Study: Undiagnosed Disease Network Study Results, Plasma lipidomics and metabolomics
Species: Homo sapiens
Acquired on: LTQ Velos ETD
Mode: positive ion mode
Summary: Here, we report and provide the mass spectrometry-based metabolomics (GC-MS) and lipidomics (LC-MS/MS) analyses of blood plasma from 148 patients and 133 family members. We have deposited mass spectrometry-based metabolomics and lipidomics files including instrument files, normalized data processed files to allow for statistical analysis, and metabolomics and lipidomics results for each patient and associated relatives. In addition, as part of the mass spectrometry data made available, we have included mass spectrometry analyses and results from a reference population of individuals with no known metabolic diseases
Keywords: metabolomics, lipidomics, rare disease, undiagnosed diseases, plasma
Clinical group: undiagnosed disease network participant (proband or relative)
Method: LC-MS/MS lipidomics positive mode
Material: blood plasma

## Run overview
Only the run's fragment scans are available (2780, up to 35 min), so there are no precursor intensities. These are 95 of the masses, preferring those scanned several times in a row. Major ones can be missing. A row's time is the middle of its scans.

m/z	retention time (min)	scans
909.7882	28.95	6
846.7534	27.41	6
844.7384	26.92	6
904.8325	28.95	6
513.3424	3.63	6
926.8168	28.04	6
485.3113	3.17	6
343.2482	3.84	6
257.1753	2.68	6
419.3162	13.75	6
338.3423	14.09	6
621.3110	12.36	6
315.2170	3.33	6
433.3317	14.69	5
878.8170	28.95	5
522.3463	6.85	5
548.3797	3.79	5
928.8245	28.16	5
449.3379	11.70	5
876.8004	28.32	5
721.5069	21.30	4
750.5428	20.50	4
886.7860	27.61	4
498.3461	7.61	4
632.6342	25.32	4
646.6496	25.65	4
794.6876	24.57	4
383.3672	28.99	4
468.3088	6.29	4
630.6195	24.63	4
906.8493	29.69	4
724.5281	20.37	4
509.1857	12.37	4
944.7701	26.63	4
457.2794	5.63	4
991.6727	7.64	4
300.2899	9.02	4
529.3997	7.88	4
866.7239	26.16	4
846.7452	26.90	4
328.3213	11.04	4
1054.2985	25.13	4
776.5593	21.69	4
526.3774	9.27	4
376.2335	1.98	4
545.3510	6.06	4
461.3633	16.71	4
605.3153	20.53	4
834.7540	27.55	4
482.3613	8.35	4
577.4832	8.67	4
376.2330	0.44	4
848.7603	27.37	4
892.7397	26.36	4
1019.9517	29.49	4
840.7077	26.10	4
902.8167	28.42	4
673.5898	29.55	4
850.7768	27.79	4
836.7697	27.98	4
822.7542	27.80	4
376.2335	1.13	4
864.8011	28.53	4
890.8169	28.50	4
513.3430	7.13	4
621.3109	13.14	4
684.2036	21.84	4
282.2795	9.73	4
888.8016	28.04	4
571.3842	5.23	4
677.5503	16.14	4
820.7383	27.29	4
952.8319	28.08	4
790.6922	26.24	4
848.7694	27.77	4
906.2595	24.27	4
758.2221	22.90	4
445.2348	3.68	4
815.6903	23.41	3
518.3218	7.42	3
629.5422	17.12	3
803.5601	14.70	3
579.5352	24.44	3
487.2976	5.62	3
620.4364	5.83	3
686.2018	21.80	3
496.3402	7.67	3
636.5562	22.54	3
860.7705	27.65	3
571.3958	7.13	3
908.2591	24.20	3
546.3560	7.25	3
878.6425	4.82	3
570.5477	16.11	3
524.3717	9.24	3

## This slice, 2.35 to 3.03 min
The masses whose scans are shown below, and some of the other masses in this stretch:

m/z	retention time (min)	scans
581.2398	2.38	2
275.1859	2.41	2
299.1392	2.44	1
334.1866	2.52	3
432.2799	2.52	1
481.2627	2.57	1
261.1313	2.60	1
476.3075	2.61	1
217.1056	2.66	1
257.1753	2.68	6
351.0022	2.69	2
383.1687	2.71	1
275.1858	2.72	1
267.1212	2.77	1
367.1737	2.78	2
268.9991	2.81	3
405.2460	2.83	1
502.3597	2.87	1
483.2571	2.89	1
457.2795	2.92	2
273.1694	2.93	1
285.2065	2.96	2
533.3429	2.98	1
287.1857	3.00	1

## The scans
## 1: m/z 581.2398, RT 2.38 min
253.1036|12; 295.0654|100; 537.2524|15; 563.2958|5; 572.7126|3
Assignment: Tentative composition C33H33N4O6+. A better scan would help confirm this.

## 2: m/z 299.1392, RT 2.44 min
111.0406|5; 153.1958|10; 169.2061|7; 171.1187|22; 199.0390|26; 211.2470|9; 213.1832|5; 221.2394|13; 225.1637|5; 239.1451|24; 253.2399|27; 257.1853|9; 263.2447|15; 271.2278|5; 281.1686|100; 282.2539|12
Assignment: Tentative composition C17H19N2O3+. A better scan would help confirm this.

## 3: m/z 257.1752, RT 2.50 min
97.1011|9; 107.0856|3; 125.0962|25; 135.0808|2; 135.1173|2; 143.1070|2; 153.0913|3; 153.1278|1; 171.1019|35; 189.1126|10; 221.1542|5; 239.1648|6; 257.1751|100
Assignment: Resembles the [M+H]+ spectrum of Azelaic acid (O=C(O)CCCCCCCC(=O)O, m/z 189.1121); the precursor differs by +C5H8. So [M+H]+ of C14H24O4. Treat the relationship as a lead only.
Assigned peaks:
- 97.1011 C7H13+ (loss of C7H12O4)
- 107.0856 C8H11+ (loss of C6H14O4)
- 125.0962 C8H13O+ (loss of C6H12O3)
- 135.0808 C9H11O+
- 135.1173 C10H15+ (loss of C4H10O4)
- 143.1070 C8H15O2+ (loss of C6H10O2)
- 153.0913 C9H13O2+ (loss of C5H12O2)
- 153.1278 C10H17O+ (loss of C4H8O3)
- 171.1019 C9H15O3+ (loss of C5H10O)
- 221.1542 C14H21O2+ (loss of 2 H2O)
- 239.1648 C14H23O3+ (loss of H2O)
- 257.1751 precursor

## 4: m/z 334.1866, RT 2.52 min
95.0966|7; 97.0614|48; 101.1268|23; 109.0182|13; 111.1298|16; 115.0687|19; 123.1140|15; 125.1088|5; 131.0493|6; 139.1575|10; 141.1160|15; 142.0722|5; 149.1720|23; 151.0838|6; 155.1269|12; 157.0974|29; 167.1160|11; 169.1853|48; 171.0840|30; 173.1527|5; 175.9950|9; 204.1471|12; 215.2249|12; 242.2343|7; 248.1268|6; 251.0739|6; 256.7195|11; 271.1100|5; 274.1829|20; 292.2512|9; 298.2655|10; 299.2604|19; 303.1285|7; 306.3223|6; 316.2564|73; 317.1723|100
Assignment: The ion is C15H28NO7+. A better scan would help confirm this.

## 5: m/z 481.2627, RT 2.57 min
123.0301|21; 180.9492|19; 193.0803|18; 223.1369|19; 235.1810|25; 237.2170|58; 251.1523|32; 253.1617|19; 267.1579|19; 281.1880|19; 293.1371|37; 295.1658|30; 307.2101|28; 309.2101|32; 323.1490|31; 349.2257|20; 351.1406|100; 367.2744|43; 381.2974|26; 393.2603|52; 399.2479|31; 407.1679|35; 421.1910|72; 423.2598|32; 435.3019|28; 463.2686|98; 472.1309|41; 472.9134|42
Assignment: The ion is C20H42NaO11+. This ion alone may not settle the call.

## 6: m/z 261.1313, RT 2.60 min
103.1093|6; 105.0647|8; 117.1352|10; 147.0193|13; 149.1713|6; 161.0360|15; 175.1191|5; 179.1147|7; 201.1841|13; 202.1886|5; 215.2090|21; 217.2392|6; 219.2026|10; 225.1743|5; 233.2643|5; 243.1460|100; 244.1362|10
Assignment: The ion is C10H22NaO6+. This ion alone may not settle the call.

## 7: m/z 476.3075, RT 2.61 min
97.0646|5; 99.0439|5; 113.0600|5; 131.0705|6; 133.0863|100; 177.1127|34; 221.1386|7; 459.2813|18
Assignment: [M+NH4]+ of C20H42O11, probably decaethylene glycol, OCCOCCOCCOCCOCCOCCOCCOCCOCCOCCO. Class: Organooxygen compounds.
Assigned peaks:
- 97.0646 C6H9O+
- 99.0439 C5H7O2+
- 113.0600 C6H9O2+
- 131.0705 C6H11O3+
- 133.0863 C6H13O3+ (*CCOCCOCCO)
- 177.1127 C8H17O4+ (*CCOCCOCCOCCO)
- 221.1386 C10H21O5+ (*CCOCCOCCOCCOCCO)
- 459.2813 C20H43O11+ (loss of NH3)
Chance of each structure for C20H42O11 [M+NH4]+:
- decaethylene glycol, OCCOCCOCCOCCOCCOCCOCCOCCOCCOCCO 86%
- none of these 14%

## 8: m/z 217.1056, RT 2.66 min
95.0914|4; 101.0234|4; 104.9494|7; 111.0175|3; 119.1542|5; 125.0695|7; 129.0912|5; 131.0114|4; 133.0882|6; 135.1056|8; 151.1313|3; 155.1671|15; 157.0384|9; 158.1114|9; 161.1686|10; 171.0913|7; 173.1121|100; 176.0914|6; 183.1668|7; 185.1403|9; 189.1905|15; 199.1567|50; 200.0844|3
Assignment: Low-mass fragments fit 129.0912 C7H13O2+.

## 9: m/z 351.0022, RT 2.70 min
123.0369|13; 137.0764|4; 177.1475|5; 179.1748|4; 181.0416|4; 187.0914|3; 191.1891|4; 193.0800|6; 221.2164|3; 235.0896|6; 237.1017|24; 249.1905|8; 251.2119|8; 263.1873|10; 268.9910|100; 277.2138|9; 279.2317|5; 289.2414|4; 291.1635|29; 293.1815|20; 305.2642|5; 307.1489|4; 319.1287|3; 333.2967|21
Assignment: Reads as salt cluster ion (C8H12O8Na5+). A better scan would help confirm this.

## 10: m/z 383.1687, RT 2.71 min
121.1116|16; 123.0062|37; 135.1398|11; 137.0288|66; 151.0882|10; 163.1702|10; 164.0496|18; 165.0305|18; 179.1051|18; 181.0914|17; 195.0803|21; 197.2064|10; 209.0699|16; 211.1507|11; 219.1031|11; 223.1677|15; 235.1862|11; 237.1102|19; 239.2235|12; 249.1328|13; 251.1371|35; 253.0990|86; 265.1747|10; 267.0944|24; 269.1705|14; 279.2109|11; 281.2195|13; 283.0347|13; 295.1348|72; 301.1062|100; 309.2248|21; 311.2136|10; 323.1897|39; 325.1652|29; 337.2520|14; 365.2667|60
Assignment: Tentative composition C17H28NaO8+. A better scan would help confirm this.

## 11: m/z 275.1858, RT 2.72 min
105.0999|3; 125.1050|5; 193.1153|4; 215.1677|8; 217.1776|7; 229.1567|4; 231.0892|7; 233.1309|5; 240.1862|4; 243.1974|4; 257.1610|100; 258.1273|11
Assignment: Tentative composition C14H27O5+. This ion alone may not settle the call.

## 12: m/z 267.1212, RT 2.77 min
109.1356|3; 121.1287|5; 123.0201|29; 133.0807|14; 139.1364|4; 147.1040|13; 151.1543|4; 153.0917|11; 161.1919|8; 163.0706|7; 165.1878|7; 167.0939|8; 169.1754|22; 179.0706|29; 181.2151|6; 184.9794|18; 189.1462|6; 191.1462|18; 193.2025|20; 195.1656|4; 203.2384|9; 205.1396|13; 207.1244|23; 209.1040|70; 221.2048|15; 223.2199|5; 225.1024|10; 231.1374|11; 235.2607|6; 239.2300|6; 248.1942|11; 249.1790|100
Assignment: Tentative composition C12H20NaO5+. A better scan would help confirm this.

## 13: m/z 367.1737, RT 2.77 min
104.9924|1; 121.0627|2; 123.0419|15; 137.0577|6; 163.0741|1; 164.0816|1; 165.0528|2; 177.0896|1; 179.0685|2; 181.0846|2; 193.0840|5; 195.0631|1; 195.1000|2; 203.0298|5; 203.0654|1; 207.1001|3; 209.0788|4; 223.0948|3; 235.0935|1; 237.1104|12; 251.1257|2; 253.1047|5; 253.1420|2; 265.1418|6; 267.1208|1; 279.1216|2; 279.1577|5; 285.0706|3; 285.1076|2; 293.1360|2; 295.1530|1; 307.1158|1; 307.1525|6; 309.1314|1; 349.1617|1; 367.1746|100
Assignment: C17H28NaO7+; most likely C17H28O7 as [M+Na]+. No structure assigned.
Assigned peaks:
- 121.0627 C6H10NaO+
- 123.0419 C5H8NaO2+
- 137.0577 C6H10NaO2+
- 165.0528 C7H10NaO3+
- 177.0896 C9H14NaO2+ (loss of C8H14O5)
- 179.0685 C8H12NaO3+ (loss of C9H16O4)
- 181.0846 C8H14NaO3+ (loss of C9H14O4)
- 193.0840 C9H14NaO3+ (loss of C8H14O4)
- 195.0631 C8H12NaO4+ (loss of C9H16O3)
- 195.1000 C9H16NaO3+ (loss of C8H12O4)
- 207.1001 C10H16NaO3+ (loss of C7H12O4)
- 209.0788 C9H14NaO4+ (loss of C8H14O3)
- 223.0948 C10H16NaO4+ (loss of C7H12O3)
- 235.0935 C11H16NaO4+ (loss of C6H12O3)
- 237.1104 C11H18NaO4+ (loss of C6H10O3)
- 251.1257 C12H20NaO4+ (loss of C5H8O3)
- 253.1047 C11H18NaO5+ (loss of C6H10O2)
- 253.1420 C12H22NaO4+ (loss of C5H6O3)
- 265.1418 C13H22NaO4+ (loss of C4H6O3)
- 267.1208 C12H20NaO5+ (loss of C5H8O2)
- 279.1577 C14H24NaO4+ (loss of C3H4O3)
- 293.1360 C14H22NaO5+ (loss of C3H6O2)
- 307.1158 C14H20NaO6+ (loss of C3H8O)
- 307.1525 C15H24NaO5+ (loss of C2H4O2)
- 309.1314 C14H22NaO6+ (loss of C3H6O)
- 349.1617 C17H26NaO6+ (loss of H2O)
- 367.1746 precursor

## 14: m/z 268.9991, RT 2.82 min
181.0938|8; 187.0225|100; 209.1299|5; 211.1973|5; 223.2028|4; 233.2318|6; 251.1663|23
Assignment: Tentative composition C10H7Cl2N4O+. A better scan would help confirm this. Much of the strong signal is not assigned to this ion.

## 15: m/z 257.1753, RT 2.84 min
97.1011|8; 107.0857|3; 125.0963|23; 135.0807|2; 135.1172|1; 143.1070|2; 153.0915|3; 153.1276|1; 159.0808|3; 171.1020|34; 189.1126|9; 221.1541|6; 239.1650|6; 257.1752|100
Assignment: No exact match. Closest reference: Azelaic acid, O=C(O)CCCCCCCC(=O)O ([M+H]+ 189.1121), shifted by +68.0626 (+C5H8). Likely C14H24O4, observed as [M+H]+. The formula is firmer than the structure.
Assigned peaks:
- 97.1011 C7H13+ (loss of C7H12O4)
- 107.0857 C8H11+ (loss of C6H14O4)
- 125.0963 C8H13O+ (loss of C6H12O3)
- 135.0807 C9H11O+
- 135.1172 C10H15+ (loss of C4H10O4)
- 143.1070 C8H15O2+ (loss of C6H10O2)
- 153.0915 C9H13O2+ (loss of C5H12O2)
- 153.1276 C10H17O+ (loss of C4H8O3)
- 171.1020 C9H15O3+ (loss of C5H10O)
- 221.1541 C14H21O2+ (loss of 2 H2O)
- 239.1650 C14H23O3+ (loss of H2O)
- 257.1752 precursor

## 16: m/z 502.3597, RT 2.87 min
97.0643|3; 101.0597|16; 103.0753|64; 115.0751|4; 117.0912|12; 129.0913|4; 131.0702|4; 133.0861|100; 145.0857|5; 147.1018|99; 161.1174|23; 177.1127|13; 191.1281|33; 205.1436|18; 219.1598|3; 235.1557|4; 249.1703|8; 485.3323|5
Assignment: [M+NH4]+ of C23H48O10; best candidate, uncertain: CCCCOCCOCCOCCOCCOCCOCCOCCOCCOCCOC. Class: Organooxygen compounds.
Assigned peaks:
- 101.0597 C5H9O2+
- 103.0753 C5H11O2+
- 115.0751 C6H11O2+
- 117.0912 C6H13O2+
- 129.0913 C7H13O2+
- 133.0861 C6H13O3+
- 145.0857 C7H13O3+
- 147.1018 C7H15O3+
- 161.1174 C8H17O3+
- 177.1127 C8H17O4+
- 191.1281 C9H19O4+
- 205.1436 C10H21O4+
- 249.1703 C12H25O5+
- 485.3323 C23H49O10+ (loss of NH3)
Chance of each structure for C23H48O10 [M+NH4]+:
- CCCCOCCOCCOCCOCCOCCOCCOCCOCCOCCOC 50%
- none of these 50%

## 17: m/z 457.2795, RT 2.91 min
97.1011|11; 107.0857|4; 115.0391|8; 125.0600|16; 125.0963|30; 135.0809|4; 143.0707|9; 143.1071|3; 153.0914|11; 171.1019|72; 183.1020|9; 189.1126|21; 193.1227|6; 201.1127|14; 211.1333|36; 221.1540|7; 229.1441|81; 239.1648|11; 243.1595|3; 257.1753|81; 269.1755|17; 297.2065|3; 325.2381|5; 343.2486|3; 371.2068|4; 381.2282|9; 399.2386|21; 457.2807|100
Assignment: Tentative composition C24H41O8+.
Assigned peaks:
- 97.1011 C7H13+
- 107.0857 C8H11+
- 115.0391 C5H7O3+
- 125.0600 C7H9O2+
- 125.0963 C8H13O+
- 135.0809 C9H11O+
- 143.0707 C7H11O3+
- 143.1071 C8H15O2+
- 153.0914 C9H13O2+
- 171.1019 C9H15O3+
- 183.1020 C10H15O3+
- 189.1126 C9H17O4+
- 193.1227 C12H17O2+
- 201.1127 C10H17O4+
- 211.1333 C12H19O3+
- 221.1540 C14H21O2+
- 229.1441 C12H21O4+
- 239.1648 C14H23O3+
- 257.1753 C14H25O4+
- 269.1755 C15H25O4+ (loss of C9H16O4)
- 297.2065 C17H29O4+ (loss of C7H12O4)
- 325.2381 C19H33O4+ (loss of C5H8O4)
- 343.2486 C19H35O5+ (loss of C5H6O3)
- 371.2068 C19H31O7+ (loss of C5H10O)
- 381.2282 C21H33O6+ (loss of C3H8O2)
- 399.2386 C21H35O7+ (loss of C3H6O)
- 457.2807 precursor

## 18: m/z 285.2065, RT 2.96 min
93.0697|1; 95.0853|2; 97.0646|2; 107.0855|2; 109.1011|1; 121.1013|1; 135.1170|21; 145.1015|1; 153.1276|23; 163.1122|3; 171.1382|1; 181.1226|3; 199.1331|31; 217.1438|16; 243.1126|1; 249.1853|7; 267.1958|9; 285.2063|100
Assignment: C16H29O4+; most likely C16H28O4 as [M+H]+. No structure assigned.
Assigned peaks:
- 95.0853 C7H11+ (loss of C9H18O4)
- 97.0646 C6H9O+ (loss of C10H20O3)
- 107.0855 C8H11+ (loss of C8H18O4)
- 109.1011 C8H13+ (loss of C8H16O4)
- 121.1013 C9H13+ (loss of C7H16O4)
- 135.1170 C10H15+ (loss of C6H14O4)
- 153.1276 C10H17O+ (loss of C6H12O3)
- 171.1382 C10H19O2+ (loss of C6H10O2)
- 181.1226 C11H17O2+ (loss of C5H12O2)
- 199.1331 C11H19O3+ (loss of C5H10O)
- 217.1438 C11H21O4+ (loss of C5H8)
- 249.1853 C16H25O2+ (loss of 2 H2O)
- 267.1958 C16H27O3+ (loss of H2O)
- 285.2063 precursor
Chance of each structure for C16H28O4 [M+H]+:
- 1,7-dioxacyclooctadecane-8,18-dione, O=C1CCCCCCCCCC(=O)OCCCCCO1 39%
- 3,3-dimethyl-1,5-dioxacyclohexadecane-6,16-dione, CC1(C)COC(=O)CCCCCCCCCC(=O)OC1 36%
- none of these 25%

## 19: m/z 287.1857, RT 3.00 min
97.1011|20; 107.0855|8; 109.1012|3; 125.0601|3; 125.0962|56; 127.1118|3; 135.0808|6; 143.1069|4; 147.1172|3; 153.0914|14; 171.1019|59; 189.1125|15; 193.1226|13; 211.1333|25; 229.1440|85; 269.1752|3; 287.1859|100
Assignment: Level 4: C15H26O5 | [M+H]+.
Assigned peaks:
- 97.1011 C7H13+ (loss of C8H14O5)
- 107.0855 C8H11+ (loss of C7H16O5)
- 125.0962 C8H13O+ (loss of C7H14O4)
- 135.0808 C9H11O+
- 143.1069 C8H15O2+ (loss of C7H12O3)
- 153.0914 C9H13O2+ (loss of C6H14O3)
- 171.1019 C9H15O3+ (loss of C6H12O2)
- 189.1125 C9H17O4+ (loss of C6H10O)
- 193.1226 C12H17O2+
- 211.1333 C12H19O3+ (loss of C3H8O2)
- 229.1440 C12H21O4+ (loss of C3H6O)
- 287.1859 precursor

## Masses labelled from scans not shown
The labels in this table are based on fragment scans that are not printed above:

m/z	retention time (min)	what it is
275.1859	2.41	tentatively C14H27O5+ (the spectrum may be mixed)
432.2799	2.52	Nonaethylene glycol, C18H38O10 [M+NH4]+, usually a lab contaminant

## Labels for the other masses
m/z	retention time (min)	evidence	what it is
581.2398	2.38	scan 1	tentatively C33H33N4O6+
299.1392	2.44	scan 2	tentatively C17H19N2O3+
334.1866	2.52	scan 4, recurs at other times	probably C15H28NO7+ (perhaps background, or a peak's tail)
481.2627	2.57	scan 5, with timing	probably [M+Na]+ of the molecule that gives 476.3075 (likely decaethylene glycol), usually a lab contaminant
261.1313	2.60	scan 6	probably C10H22NaO6+
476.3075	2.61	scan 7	likely decaethylene glycol, C20H42O11 [M+NH4]+, usually a lab contaminant
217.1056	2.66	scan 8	unknown
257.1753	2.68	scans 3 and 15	probably C14H24O4 [M+H]+
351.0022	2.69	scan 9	probably a salt cluster ion
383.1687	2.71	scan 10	tentatively C17H28NaO8+
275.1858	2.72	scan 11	tentatively C14H27O5+
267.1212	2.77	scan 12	tentatively C12H20NaO5+
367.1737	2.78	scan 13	probably C17H28O7 [M+Na]+
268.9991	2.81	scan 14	tentatively C10H7Cl2N4O+ (the spectrum may be mixed)
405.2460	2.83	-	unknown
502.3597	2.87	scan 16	tentatively CCCCOCCOCCOCCOCCOCCOCCOCCOCCOCCOC, C23H48O10 [M+NH4]+, usually a lab contaminant
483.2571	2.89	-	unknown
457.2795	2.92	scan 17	tentatively C24H41O8+
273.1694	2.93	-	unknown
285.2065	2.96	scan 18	probably C16H28O4 [M+H]+
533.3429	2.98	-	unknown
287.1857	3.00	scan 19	probably C15H26O5 [M+H]+

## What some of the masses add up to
- At 2.61 min, 2 masses probably come from one molecule, likely decaethylene glycol (C20H42O11), usually a lab contaminant: 476.3075 [M+NH4]+ and 481.2627 [M+Na]+.